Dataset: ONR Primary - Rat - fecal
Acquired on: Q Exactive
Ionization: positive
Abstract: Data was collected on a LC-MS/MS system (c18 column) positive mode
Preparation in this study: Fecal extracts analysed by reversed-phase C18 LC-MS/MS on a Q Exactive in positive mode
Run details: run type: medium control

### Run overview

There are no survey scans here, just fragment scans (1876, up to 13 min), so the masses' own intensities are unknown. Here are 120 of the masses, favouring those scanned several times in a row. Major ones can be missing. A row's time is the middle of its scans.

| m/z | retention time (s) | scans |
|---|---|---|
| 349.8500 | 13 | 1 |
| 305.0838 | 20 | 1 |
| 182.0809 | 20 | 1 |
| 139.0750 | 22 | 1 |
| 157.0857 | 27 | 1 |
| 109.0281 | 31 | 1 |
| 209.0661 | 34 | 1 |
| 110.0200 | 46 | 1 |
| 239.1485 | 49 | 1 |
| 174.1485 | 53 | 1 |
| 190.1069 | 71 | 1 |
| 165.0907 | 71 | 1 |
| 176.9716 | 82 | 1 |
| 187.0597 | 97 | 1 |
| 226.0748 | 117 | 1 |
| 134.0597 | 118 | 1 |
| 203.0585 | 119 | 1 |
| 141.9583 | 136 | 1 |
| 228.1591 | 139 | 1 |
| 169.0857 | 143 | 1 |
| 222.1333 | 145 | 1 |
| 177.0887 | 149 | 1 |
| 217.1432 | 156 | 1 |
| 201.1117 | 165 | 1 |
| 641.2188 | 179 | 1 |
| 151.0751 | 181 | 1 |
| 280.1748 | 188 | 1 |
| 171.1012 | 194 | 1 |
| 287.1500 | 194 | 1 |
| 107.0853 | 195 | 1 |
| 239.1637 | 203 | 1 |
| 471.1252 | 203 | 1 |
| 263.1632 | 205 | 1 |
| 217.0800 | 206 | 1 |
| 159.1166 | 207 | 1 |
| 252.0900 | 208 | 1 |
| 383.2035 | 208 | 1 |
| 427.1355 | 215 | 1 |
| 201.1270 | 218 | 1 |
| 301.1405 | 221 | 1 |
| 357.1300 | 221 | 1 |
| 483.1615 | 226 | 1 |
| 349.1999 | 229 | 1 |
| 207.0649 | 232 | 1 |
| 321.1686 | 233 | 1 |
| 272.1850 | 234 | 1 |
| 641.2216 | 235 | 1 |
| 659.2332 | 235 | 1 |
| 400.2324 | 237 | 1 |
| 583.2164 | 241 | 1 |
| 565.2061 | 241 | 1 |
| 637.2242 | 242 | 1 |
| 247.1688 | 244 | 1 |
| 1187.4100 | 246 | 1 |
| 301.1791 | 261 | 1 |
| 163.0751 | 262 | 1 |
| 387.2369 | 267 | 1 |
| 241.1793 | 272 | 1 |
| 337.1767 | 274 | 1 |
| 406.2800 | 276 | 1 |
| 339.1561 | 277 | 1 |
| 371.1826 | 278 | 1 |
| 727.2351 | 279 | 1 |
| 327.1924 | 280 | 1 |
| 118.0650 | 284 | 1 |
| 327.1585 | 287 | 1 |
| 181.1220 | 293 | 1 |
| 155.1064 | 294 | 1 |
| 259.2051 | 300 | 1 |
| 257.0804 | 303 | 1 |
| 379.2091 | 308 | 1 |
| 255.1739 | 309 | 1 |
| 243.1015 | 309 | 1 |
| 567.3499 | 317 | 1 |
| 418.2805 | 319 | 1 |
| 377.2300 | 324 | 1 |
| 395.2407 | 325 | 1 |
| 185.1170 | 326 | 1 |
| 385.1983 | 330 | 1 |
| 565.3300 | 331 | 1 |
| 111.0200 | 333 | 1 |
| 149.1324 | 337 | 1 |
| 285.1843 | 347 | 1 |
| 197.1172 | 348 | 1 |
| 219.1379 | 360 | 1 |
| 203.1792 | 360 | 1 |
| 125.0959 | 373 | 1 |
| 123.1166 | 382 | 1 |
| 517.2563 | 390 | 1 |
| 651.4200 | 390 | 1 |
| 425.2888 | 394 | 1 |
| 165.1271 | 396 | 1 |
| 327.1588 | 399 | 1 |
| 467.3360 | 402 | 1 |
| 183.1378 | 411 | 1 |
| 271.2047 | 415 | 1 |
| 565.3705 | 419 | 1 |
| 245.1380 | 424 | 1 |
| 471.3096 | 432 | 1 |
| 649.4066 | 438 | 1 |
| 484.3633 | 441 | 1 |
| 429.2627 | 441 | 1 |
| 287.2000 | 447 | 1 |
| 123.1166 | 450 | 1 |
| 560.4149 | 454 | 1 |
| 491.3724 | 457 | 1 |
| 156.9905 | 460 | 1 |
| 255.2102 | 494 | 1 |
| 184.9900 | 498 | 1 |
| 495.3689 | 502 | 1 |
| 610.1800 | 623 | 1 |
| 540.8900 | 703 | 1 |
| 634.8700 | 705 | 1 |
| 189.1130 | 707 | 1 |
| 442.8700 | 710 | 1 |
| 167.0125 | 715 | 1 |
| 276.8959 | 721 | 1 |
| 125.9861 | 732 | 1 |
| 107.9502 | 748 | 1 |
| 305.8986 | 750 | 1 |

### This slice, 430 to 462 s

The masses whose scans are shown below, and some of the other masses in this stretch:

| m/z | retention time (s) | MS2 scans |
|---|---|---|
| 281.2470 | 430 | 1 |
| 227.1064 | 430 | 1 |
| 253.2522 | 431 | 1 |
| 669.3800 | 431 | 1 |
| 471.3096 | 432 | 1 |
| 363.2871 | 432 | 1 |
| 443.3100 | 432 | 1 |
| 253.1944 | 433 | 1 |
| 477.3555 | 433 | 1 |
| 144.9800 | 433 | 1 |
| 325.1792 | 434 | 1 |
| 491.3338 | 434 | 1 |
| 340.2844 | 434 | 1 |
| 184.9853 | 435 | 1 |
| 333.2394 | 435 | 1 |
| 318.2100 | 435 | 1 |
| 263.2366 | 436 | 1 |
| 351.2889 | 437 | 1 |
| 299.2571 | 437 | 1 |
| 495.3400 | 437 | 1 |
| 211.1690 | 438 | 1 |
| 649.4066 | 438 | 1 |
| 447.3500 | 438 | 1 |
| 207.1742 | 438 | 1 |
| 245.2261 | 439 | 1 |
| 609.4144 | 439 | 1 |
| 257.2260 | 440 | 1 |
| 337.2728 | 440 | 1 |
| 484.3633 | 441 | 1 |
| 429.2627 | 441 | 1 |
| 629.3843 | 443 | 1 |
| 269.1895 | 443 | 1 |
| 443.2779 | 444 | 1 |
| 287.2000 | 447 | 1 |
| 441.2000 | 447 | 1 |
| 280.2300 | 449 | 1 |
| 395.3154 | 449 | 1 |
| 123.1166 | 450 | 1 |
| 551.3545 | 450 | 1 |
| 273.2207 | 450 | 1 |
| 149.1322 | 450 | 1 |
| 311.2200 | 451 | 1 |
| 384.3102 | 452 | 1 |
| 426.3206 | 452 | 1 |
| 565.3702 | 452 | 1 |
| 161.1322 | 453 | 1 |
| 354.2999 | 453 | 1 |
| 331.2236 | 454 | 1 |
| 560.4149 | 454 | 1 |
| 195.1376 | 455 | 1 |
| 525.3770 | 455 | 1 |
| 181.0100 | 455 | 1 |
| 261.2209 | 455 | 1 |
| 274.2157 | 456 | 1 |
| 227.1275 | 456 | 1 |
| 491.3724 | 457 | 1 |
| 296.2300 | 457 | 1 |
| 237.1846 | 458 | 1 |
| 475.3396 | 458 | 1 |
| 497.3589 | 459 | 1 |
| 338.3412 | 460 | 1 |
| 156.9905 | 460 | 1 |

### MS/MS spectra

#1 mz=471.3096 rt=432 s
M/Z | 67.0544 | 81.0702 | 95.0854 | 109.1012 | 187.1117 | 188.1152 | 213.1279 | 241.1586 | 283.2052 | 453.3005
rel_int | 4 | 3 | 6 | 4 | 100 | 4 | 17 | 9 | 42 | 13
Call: The ion is C29H43O5+. Estimated probability 0.99.
Fragment ions:
- 95.0854: C7H11+
- 109.1012: C8H13+
- 187.1117: C13H15O+
- 213.1279: C15H17O+
- 241.1586: C17H21O+
- 283.2052: C20H27O+ (C9H16O4 lost)
- 453.3005: C29H41O4+ (H2O lost)

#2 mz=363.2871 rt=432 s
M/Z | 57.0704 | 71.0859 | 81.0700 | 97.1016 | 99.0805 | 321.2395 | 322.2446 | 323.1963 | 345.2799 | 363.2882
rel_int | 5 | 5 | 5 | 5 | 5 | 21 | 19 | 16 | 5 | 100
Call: Tentative composition C21H40NaO3+. This ion alone may not settle the call.

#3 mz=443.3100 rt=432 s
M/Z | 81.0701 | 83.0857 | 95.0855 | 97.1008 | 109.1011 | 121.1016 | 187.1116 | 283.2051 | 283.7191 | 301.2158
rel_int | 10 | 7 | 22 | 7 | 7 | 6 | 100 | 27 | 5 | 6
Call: Small ions: 121.1016 C9H13+, 109.1011 C8H13+, 97.1008 C7H13+, 95.0855 C7H11+, 83.0857 C6H11+, 81.0701 C6H9+. Formula candidates: C23H43N2O6+ 0.45. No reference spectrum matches.

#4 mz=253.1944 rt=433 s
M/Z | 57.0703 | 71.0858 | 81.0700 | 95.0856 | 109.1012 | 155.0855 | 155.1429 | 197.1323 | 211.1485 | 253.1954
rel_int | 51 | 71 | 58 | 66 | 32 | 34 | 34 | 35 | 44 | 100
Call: The ion is C19H25+. Estimated probability 1.00.
Fragment ions:
- 57.0703: C4H9+ (C15H16 lost)
- 71.0858: C5H11+ (C14H14 lost)
- 81.0700: C6H9+ (C13H16 lost)
- 95.0856: C7H11+ (C12H14 lost)
- 109.1012: C8H13+ (C11H12 lost)
- 155.0855: C12H11+ (C7H14 lost)
- 197.1323: C15H17+ (C4H8 lost)
- 211.1485: C16H19+ (C3H6 lost)
- 253.1954: precursor

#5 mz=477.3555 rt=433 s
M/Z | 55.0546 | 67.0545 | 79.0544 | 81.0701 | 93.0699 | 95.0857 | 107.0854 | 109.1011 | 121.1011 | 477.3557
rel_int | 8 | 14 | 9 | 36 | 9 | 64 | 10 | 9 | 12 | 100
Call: Tentative composition C29H49O5+. This scan alone may not settle the call. Estimated probability 0.75.
Fragment ions:
- 55.0546: C4H7+
- 67.0545: C5H7+
- 79.0544: C6H7+
- 81.0701: C6H9+
- 93.0699: C7H9+
- 95.0857: C7H11+
- 107.0854: C8H11+
- 109.1011: C8H13+
- 121.1011: C9H13+
- 477.3557: precursor

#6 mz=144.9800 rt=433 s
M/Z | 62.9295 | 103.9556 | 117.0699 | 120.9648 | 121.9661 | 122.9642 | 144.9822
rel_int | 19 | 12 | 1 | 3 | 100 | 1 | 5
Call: Likely inorganic or metal-containing ion. This scan alone may not settle the call. Estimated probability 0.71.

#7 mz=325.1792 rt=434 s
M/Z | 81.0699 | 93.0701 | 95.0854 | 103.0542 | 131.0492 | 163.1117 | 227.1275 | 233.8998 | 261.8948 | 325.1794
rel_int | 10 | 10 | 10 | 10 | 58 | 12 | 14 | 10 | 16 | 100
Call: The ion is C21H25O3+. Estimated probability 0.93.
Fragment ions:
- 81.0699: C6H9+
- 93.0701: C7H9+
- 95.0854: C7H11+
- 103.0542: C8H7+
- 131.0492: C9H7O+ (C12H18O2 lost)
- 163.1117: C11H15O+ (C10H10O2 lost)
- 325.1794: precursor

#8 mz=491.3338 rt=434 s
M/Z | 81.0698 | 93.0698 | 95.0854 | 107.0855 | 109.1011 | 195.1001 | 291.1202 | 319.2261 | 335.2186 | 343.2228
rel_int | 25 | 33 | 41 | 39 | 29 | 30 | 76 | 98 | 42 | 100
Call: Small ions: 109.1011 C8H13+, 107.0855 C8H11+, 95.0854 C7H11+, 93.0698 C7H9+, 81.0698 C6H9+. No confident formula. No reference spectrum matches.

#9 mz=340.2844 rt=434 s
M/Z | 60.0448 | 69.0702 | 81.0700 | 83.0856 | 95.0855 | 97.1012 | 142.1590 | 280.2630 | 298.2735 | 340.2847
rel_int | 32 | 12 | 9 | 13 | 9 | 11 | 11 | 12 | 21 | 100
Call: Ion C20H38NO3+, likely [M+H]+ of C20H37NO3; structure open. Estimated probability 0.80.
Fragment ions:
- 60.0448: C2H6NO+
- 69.0702: C5H9+
- 81.0700: C6H9+
- 83.0856: C6H11+
- 95.0855: C7H11+
- 97.1012: C7H13+
- 142.1590: C9H20N+ (C11H18O3 lost)
- 280.2630: C18H34NO+ (C2H4O2 lost)
- 298.2735: C18H36NO2+ (C2H2O lost)
- 340.2847: precursor

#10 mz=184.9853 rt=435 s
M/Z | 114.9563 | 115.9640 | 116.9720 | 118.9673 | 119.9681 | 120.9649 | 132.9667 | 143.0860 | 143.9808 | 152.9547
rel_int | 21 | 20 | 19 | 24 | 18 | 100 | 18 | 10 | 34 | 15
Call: Likely inorganic or metal-containing ion. Estimated probability 0.80.

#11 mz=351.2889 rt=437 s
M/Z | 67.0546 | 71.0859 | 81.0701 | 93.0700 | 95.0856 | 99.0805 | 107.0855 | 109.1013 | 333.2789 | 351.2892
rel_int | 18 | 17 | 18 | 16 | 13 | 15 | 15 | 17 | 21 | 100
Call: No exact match. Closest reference: FA 18:2;O ([M+H]+ 297.2424), shifted by +54.0470 (+C4H6). That gives C22H38O3 ([M+H]+). The link is tentative.
Fragment ions:
- 67.0546: C5H7+
- 71.0859: C5H11+
- 81.0701: C6H9+
- 93.0700: C7H9+
- 95.0856: C7H11+
- 99.0805: C6H11O+
- 107.0855: C8H11+
- 109.1013: C8H13+
- 333.2789: C22H37O2+ (H2O lost)
- 351.2892: precursor

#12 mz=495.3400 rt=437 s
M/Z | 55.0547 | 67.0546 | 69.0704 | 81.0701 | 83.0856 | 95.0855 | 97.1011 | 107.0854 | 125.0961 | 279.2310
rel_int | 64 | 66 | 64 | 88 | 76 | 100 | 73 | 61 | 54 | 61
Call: Small ions: 125.0961 C8H13O+, 107.0854 C8H11+, 97.1011 C7H13+, 95.0855 C7H11+, 83.0856 C6H11+, 81.0701 C6H9+, 69.0704 C5H9+, 67.0546 C5H7+, 55.0547 C4H7+. No confident formula. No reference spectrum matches.

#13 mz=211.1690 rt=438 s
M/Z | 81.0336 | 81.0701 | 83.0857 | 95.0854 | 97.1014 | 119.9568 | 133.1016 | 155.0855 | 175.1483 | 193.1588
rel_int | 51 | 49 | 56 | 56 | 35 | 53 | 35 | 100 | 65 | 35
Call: The ion is C13H23O2+. Estimated probability 1.00.
Fragment ions:
- 81.0336: C5H5O+ (C8H18O lost)
- 81.0701: C6H9+ (C7H14O2 lost)
- 83.0857: C6H11+ (C7H12O2 lost)
- 95.0854: C7H11+ (C6H12O2 lost)
- 97.1014: C7H13+ (C6H10O2 lost)
- 133.1016: C10H13+
- 175.1483: C13H19+ (2 H2O lost)
- 193.1588: C13H21O+ (H2O lost)

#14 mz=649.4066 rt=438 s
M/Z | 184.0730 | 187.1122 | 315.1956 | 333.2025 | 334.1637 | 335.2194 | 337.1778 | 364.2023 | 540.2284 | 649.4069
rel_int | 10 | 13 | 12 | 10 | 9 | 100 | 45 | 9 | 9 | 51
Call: Formula candidates: C38H58NaO7+ 0.25. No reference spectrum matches.

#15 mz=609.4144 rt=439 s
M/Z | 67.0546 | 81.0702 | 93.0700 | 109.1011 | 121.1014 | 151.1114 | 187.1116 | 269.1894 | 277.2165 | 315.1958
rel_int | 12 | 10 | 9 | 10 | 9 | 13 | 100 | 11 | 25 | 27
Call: Formula candidates: C38H57O6+ 0.55. Under C38H57O6+: peaks explained: 315.1958 C20H27O3+, 277.2165 C18H29O2+, 269.1894 C19H25O+, 187.1116 C13H15O+, 151.1114 C10H15O+, 121.1014 C9H13+, 109.1011 C8H13+, 93.0700 C7H9+, 81.0702 C6H9+, 67.0546 C5H7+. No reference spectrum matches.

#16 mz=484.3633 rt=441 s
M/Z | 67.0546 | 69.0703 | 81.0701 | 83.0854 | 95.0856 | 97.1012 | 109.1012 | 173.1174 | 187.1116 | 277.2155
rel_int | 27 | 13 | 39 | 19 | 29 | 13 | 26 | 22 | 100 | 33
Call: Small ions: 173.1174 C9H17O3+, 109.1012 C8H13+, 97.1012 C7H13+, 95.0856 C7H11+, 83.0854 C6H11+, 81.0701 C6H9+, 69.0703 C5H9+, 67.0546 C5H7+. Formula candidates: C27H50NO6+ 0.27. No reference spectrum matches.

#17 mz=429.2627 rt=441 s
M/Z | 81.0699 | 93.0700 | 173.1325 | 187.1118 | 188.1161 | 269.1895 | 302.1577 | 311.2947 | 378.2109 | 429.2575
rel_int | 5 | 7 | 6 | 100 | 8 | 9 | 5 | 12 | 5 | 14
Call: Tentative composition C26H37O5+. Estimated probability 0.79.
Fragment ions:
- 81.0699: C6H9+
- 93.0700: C7H9+
- 173.1325: C13H17+
- 187.1118: C13H15O+
- 269.1895: C19H25O+ (C7H12O4 lost)

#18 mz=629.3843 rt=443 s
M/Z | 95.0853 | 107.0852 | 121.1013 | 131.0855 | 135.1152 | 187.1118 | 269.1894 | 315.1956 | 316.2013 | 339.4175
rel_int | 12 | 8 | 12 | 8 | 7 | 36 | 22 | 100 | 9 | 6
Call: The ion is C40H53O6+. Estimated probability 0.96. Class: Prenol lipids.
Fragment ions:
- 95.0853: C7H11+
- 107.0852: C8H11+
- 121.1013: C9H13+
- 131.0855: C10H11+
- 187.1118: C13H15O+
- 269.1894: C19H25O+
- 315.1956: C20H27O3+

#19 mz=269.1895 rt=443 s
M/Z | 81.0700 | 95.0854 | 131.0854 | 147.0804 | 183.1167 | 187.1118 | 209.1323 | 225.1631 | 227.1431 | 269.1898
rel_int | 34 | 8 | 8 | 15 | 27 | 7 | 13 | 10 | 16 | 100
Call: The ion is C19H25O+. Estimated probability 1.00.
Fragment ions:
- 81.0700: C6H9+ (C13H16O lost)
- 95.0854: C7H11+ (C12H14O lost)
- 131.0854: C10H11+ (C9H14O lost)
- 147.0804: C10H11O+ (C9H14 lost)
- 183.1167: C14H15+ (C5H10O lost)
- 187.1118: C13H15O+ (C6H10 lost)
- 209.1323: C16H17+ (C3H8O lost)
- 225.1631: C17H21+ (C2H4O lost)
- 227.1431: C16H19O+ (C3H6 lost)
- 269.1898: precursor

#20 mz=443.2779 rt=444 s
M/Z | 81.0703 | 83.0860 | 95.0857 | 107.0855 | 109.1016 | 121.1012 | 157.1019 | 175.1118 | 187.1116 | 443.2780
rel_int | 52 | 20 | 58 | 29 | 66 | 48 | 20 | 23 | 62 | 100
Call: Tentative composition C27H39O5+. Estimated probability 0.79.
Fragment ions:
- 81.0703: C6H9+
- 83.0860: C6H11+
- 95.0857: C7H11+
- 107.0855: C8H11+
- 109.1016: C8H13+
- 121.1012: C9H13+
- 157.1019: C12H13+
- 175.1118: C12H15O+
- 187.1116: C13H15O+
- 443.2780: precursor

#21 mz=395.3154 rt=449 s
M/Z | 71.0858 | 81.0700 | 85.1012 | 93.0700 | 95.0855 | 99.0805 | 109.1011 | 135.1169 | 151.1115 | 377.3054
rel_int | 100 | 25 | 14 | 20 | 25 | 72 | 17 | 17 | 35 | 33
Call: The ion is C24H43O4+. Estimated probability 0.94. Class: Fatty Acyls.
Fragment ions:
- 71.0858: C5H11+
- 81.0700: C6H9+
- 85.1012: C6H13+
- 93.0700: C7H9+
- 95.0855: C7H11+
- 99.0805: C6H11O+
- 109.1011: C8H13+
- 135.1169: C10H15+
- 151.1115: C10H15O+
- 377.3054: C24H41O3+ (H2O lost)

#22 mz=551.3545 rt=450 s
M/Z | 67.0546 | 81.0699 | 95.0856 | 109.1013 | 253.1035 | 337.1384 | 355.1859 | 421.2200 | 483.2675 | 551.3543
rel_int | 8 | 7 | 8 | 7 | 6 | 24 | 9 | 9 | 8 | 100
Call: Small ions: 109.1013 C8H13+, 95.0856 C7H11+, 81.0699 C6H9+, 67.0546 C5H7+. No confident formula. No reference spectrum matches.

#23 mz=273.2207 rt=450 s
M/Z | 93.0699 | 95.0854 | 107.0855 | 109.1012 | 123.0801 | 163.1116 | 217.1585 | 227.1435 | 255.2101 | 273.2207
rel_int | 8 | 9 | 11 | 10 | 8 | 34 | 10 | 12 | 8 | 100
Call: The ion is C19H29O+. Estimated probability 1.00.
Fragment ions:
- 93.0699: C7H9+ (C12H20O lost)
- 95.0854: C7H11+ (C12H18O lost)
- 107.0855: C8H11+ (C11H18O lost)
- 109.1012: C8H13+ (C11H16O lost)
- 123.0801: C8H11O+ (C11H18 lost)
- 163.1116: C11H15O+ (C8H14 lost)
- 217.1585: C15H21O+ (C4H8 lost)
- 255.2101: C19H27+ (H2O lost)
- 273.2207: precursor

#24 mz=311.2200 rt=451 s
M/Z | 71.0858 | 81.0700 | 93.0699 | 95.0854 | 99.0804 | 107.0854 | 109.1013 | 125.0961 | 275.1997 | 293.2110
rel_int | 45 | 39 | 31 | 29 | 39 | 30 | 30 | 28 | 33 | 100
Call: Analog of FA 18:2;O; mass difference +13.9793, +O -H2. Ion C18H31O4+, neutral C18H30O4. The scaffold is a hypothesis.
Fragment ions:
- 71.0858: C5H11+
- 81.0700: C6H9+
- 93.0699: C7H9+
- 95.0854: C7H11+
- 99.0804: C6H11O+
- 107.0854: C8H11+
- 109.1013: C8H13+
- 125.0961: C8H13O+ (C10H18O3 lost)
- 275.1997: C18H27O2+ (2 H2O lost)
- 293.2110: C18H29O3+ (H2O lost)

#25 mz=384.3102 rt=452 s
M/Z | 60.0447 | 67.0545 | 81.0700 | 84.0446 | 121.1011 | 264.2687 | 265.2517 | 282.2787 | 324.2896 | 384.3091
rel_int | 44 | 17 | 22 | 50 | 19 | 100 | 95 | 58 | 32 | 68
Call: The ion is C22H42NO4+. Estimated probability 0.98.
Fragment ions:
- 60.0447: C2H6NO+
- 67.0545: C5H7+
- 81.0700: C6H9+
- 84.0446: C4H6NO+
- 121.1011: C9H13+
- 264.2687: C18H34N+ (C4H8O4 lost)
- 265.2517: C18H33O+ (C4H9NO3 lost)
- 282.2787: C18H36NO+ (C4H6O3 lost)
- 324.2896: C20H38NO2+ (C2H4O2 lost)
- 384.3091: precursor

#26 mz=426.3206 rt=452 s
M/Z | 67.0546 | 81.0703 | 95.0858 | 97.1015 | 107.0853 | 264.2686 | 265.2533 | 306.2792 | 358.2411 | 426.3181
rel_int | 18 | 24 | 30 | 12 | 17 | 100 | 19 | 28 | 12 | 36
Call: The ion is C24H44NO5+. Estimated probability 0.99.
Fragment ions:
- 67.0546: C5H7+
- 81.0703: C6H9+
- 95.0858: C7H11+
- 97.1015: C7H13+
- 107.0853: C8H11+
- 264.2686: C18H34N+ (C6H10O5 lost)
- 265.2533: C18H33O+ (C6H11NO4 lost)
- 306.2792: C20H36NO+ (C4H8O4 lost)
- 426.3181: precursor

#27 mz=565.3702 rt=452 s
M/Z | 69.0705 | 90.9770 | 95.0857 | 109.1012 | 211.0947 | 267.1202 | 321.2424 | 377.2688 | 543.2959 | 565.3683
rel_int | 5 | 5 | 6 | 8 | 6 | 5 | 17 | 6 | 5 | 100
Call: Tentative composition C30H54NaO8+.
Fragment ions:
- 69.0705: C5H9+
- 95.0857: C7H11+
- 109.1012: C8H13+
- 211.0947: C9H16NaO4+
- 267.1202: C12H20NaO5+
- 321.2424: C20H33O3+
- 377.2688: C23H37O4+
- 565.3683: precursor

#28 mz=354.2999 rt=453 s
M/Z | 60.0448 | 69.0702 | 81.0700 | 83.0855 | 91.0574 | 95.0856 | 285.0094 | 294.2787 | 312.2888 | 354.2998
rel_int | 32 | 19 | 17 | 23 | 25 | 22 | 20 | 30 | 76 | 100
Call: The ion is C21H40NO3+. Estimated probability 1.00.
Fragment ions:
- 60.0448: C2H6NO+
- 69.0702: C5H9+
- 81.0700: C6H9+
- 83.0855: C6H11+
- 95.0856: C7H11+
- 294.2787: C19H36NO+ (C2H4O2 lost)
- 312.2888: C19H38NO2+ (C2H2O lost)
- 354.2998: precursor

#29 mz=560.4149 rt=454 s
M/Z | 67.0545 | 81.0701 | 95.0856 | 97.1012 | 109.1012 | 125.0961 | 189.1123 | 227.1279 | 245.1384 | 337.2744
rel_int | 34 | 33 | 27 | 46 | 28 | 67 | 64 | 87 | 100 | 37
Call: Tentative composition C30H58NO8+.
Fragment ions:
- 67.0545: C5H7+
- 81.0701: C6H9+
- 95.0856: C7H11+
- 97.1012: C7H13+
- 109.1012: C8H13+
- 125.0961: C8H13O+
- 189.1123: C9H17O4+
- 227.1279: C12H19O4+
- 245.1384: C12H21O5+
- 337.2744: C21H37O3+

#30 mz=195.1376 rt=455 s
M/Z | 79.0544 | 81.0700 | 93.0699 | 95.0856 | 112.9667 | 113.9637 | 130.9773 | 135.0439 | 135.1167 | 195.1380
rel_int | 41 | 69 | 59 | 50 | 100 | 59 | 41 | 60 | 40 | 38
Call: The ion is C12H19O2+. Estimated probability 1.00.
Fragment ions:
- 79.0544: C6H7+ (C6H12O2 lost)
- 81.0700: C6H9+ (C6H10O2 lost)
- 93.0699: C7H9+ (C5H10O2 lost)
- 95.0856: C7H11+ (C5H8O2 lost)
- 135.1167: C10H15+ (C2H4O2 lost)
- 195.1380: precursor

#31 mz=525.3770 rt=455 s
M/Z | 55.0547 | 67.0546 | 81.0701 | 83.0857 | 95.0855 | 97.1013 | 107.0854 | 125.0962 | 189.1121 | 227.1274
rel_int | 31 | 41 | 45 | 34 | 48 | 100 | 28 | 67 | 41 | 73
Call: Tentative composition C30H53O7+.
Fragment ions:
- 55.0547: C4H7+
- 67.0546: C5H7+
- 81.0701: C6H9+
- 83.0857: C6H11+
- 95.0855: C7H11+
- 97.1013: C7H13+
- 107.0854: C8H11+
- 125.0962: C8H13O+
- 189.1121: C9H17O4+
- 227.1274: C12H19O4+

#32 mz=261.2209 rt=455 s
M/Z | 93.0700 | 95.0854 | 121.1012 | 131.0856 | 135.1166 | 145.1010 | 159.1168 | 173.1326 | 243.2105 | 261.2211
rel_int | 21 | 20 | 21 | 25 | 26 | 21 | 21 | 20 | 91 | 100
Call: Likely the lipid FA 18:3 (C18H30O2, [M+H-H2O]+). Estimated probability 0.74.
Fragment ions:
- 93.0700: C7H9+ (C11H20O lost)
- 95.0854: C7H11+ (C11H18O lost)
- 121.1012: C9H13+ (C9H16O lost)
- 131.0856: C10H11+ (C8H18O lost)
- 135.1166: C10H15+ (C8H14O lost)
- 145.1010: C11H13+ (C7H16O lost)
- 159.1168: C12H15+ (C6H14O lost)
- 173.1326: C13H17+ (C5H12O lost)
- 243.2105: C18H27+ (H2O lost)
- 261.2211: precursor

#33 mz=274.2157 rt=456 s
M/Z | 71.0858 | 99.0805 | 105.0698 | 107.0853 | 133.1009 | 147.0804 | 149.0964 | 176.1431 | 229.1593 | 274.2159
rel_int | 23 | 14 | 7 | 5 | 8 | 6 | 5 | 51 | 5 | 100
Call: The ion is C18H28NO+. Estimated probability 0.98.
Fragment ions:
- 71.0858: C5H11+
- 99.0805: C6H11O+ (C12H17N lost)
- 105.0698: C8H9+ (C10H19NO lost)
- 107.0853: C8H11+ (C10H17NO lost)
- 133.1009: C10H13+ (C8H15NO lost)
- 147.0804: C10H11O+ (C8H17N lost)
- 149.0964: C10H13O+ (C8H15N lost)
- 176.1431: C12H18N+ (C6H10O lost)
- 229.1593: C16H21O+ (C2H7N lost)
- 274.2159: precursor

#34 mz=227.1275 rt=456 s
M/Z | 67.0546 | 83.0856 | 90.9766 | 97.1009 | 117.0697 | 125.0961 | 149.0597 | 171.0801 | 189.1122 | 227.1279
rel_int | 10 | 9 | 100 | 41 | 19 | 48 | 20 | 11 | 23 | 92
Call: The ion is C12H19O4+. Estimated probability 0.93.
Fragment ions:
- 67.0546: C5H7+ (C7H12O4 lost)
- 83.0856: C6H11+ (C6H8O4 lost)
- 97.1009: C7H13+ (C5H6O4 lost)
- 117.0697: C9H9+
- 125.0961: C8H13O+ (C4H6O3 lost)
- 149.0597: C9H9O2+
- 189.1122: C9H17O4+ (C3H2 lost)
- 227.1279: precursor

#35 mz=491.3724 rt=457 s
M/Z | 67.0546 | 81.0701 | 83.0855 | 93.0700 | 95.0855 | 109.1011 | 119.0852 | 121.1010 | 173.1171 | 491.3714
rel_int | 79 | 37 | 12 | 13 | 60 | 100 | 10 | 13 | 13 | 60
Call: The ion is C30H51O5+. Estimated probability 0.98.
Fragment ions:
- 67.0546: C5H7+
- 81.0701: C6H9+
- 83.0855: C6H11+
- 93.0700: C7H9+
- 95.0855: C7H11+
- 109.1011: C8H13+
- 119.0852: C9H11+
- 121.1010: C9H13+
- 173.1171: C9H17O3+
- 491.3714: precursor

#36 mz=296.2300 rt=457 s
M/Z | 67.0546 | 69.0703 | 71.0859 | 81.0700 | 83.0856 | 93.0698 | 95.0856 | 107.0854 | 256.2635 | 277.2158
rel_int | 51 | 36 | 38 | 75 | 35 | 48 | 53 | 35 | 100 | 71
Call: Small ions: 95.0856 C7H11+, 93.0698 C7H9+, 83.0856 C6H11+, 81.0700 C6H9+, 71.0859 C5H11+, 69.0703 C5H9+, 67.0546 C5H7+. No confident formula. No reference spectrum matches.

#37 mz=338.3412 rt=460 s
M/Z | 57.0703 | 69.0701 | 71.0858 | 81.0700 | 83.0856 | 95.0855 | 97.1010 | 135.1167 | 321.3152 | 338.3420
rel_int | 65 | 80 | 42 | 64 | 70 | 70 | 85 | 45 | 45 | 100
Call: Ion C22H44NO+, likely [M+H]+ of C22H43NO; structure open. Estimated probability 0.93.
Fragment ions:
- 57.0703: C4H9+
- 69.0701: C5H9+
- 71.0858: C5H11+
- 81.0700: C6H9+
- 83.0856: C6H11+
- 95.0855: C7H11+
- 97.1010: C7H13+
- 135.1167: C10H15+
- 321.3152: C22H41O+ (NH3 lost)
- 338.3420: precursor

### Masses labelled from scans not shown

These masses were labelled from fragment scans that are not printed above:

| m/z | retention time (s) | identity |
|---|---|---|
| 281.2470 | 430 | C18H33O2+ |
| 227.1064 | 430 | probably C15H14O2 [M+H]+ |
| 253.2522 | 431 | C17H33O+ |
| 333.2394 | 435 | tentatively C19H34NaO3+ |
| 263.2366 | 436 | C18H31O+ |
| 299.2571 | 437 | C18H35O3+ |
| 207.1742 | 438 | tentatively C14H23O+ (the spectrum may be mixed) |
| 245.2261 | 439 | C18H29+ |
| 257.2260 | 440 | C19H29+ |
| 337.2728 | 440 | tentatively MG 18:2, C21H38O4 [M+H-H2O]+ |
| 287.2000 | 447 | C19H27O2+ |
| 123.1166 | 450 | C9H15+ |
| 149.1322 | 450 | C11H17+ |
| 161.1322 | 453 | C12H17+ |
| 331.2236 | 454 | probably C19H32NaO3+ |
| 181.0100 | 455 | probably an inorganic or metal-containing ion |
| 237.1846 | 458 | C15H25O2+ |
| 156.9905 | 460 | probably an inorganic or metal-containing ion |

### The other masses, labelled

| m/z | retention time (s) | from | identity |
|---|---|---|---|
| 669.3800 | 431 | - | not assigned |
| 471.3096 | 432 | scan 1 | C29H43O5+ |
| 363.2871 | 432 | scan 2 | tentatively C21H40NaO3+ |
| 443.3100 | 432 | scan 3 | not assigned |
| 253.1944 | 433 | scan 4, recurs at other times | C19H25+ (perhaps background, or a peak's tail) |
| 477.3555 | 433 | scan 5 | tentatively C29H49O5+ |
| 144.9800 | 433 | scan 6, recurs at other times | probably an inorganic or metal-containing ion (perhaps background, or a peak's tail) |
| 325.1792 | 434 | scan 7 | C21H25O3+ |
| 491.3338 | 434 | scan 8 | not assigned |
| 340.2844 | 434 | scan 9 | probably C20H37NO3 [M+H]+ |
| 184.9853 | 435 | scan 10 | probably an inorganic or metal-containing ion |
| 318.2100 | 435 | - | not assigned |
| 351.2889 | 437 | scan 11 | probably C22H38O3 [M+H]+ |
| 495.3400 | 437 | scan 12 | not assigned |
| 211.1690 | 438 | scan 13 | C13H23O2+ |
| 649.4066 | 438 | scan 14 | not assigned |
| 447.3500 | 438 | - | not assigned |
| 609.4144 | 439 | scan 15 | not assigned |
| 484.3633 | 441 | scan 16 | not assigned |
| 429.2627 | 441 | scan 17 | tentatively C26H37O5+ |
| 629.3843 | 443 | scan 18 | C40H53O6+ |
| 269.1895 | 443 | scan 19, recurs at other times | C19H25O+ (perhaps background, or a peak's tail) |
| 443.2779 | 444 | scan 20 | tentatively C27H39O5+ |
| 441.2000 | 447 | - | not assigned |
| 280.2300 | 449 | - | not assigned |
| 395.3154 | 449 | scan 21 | C24H43O4+ |
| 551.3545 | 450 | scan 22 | not assigned |
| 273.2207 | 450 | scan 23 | C19H29O+ |
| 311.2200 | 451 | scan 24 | C18H31O4+ |
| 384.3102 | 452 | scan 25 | C22H42NO4+ |
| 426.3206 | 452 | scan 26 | C24H44NO5+ |
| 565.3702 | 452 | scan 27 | tentatively C30H54NaO8+ |
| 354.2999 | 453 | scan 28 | C21H40NO3+ |
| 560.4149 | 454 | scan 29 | tentatively C30H58NO8+ |
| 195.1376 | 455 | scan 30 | C12H19O2+ |
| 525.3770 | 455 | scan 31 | tentatively C30H53O7+ |
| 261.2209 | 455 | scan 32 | likely FA 18:3, C18H30O2 [M+H-H2O]+ |
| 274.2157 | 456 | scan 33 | C18H28NO+ |
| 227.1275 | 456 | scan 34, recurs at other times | C12H19O4+ (perhaps background, or a peak's tail) |
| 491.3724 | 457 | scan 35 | C30H51O5+ |
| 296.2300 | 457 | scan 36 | not assigned |
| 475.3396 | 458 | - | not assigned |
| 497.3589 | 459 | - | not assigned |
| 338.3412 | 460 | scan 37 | probably C22H43NO [M+H]+ |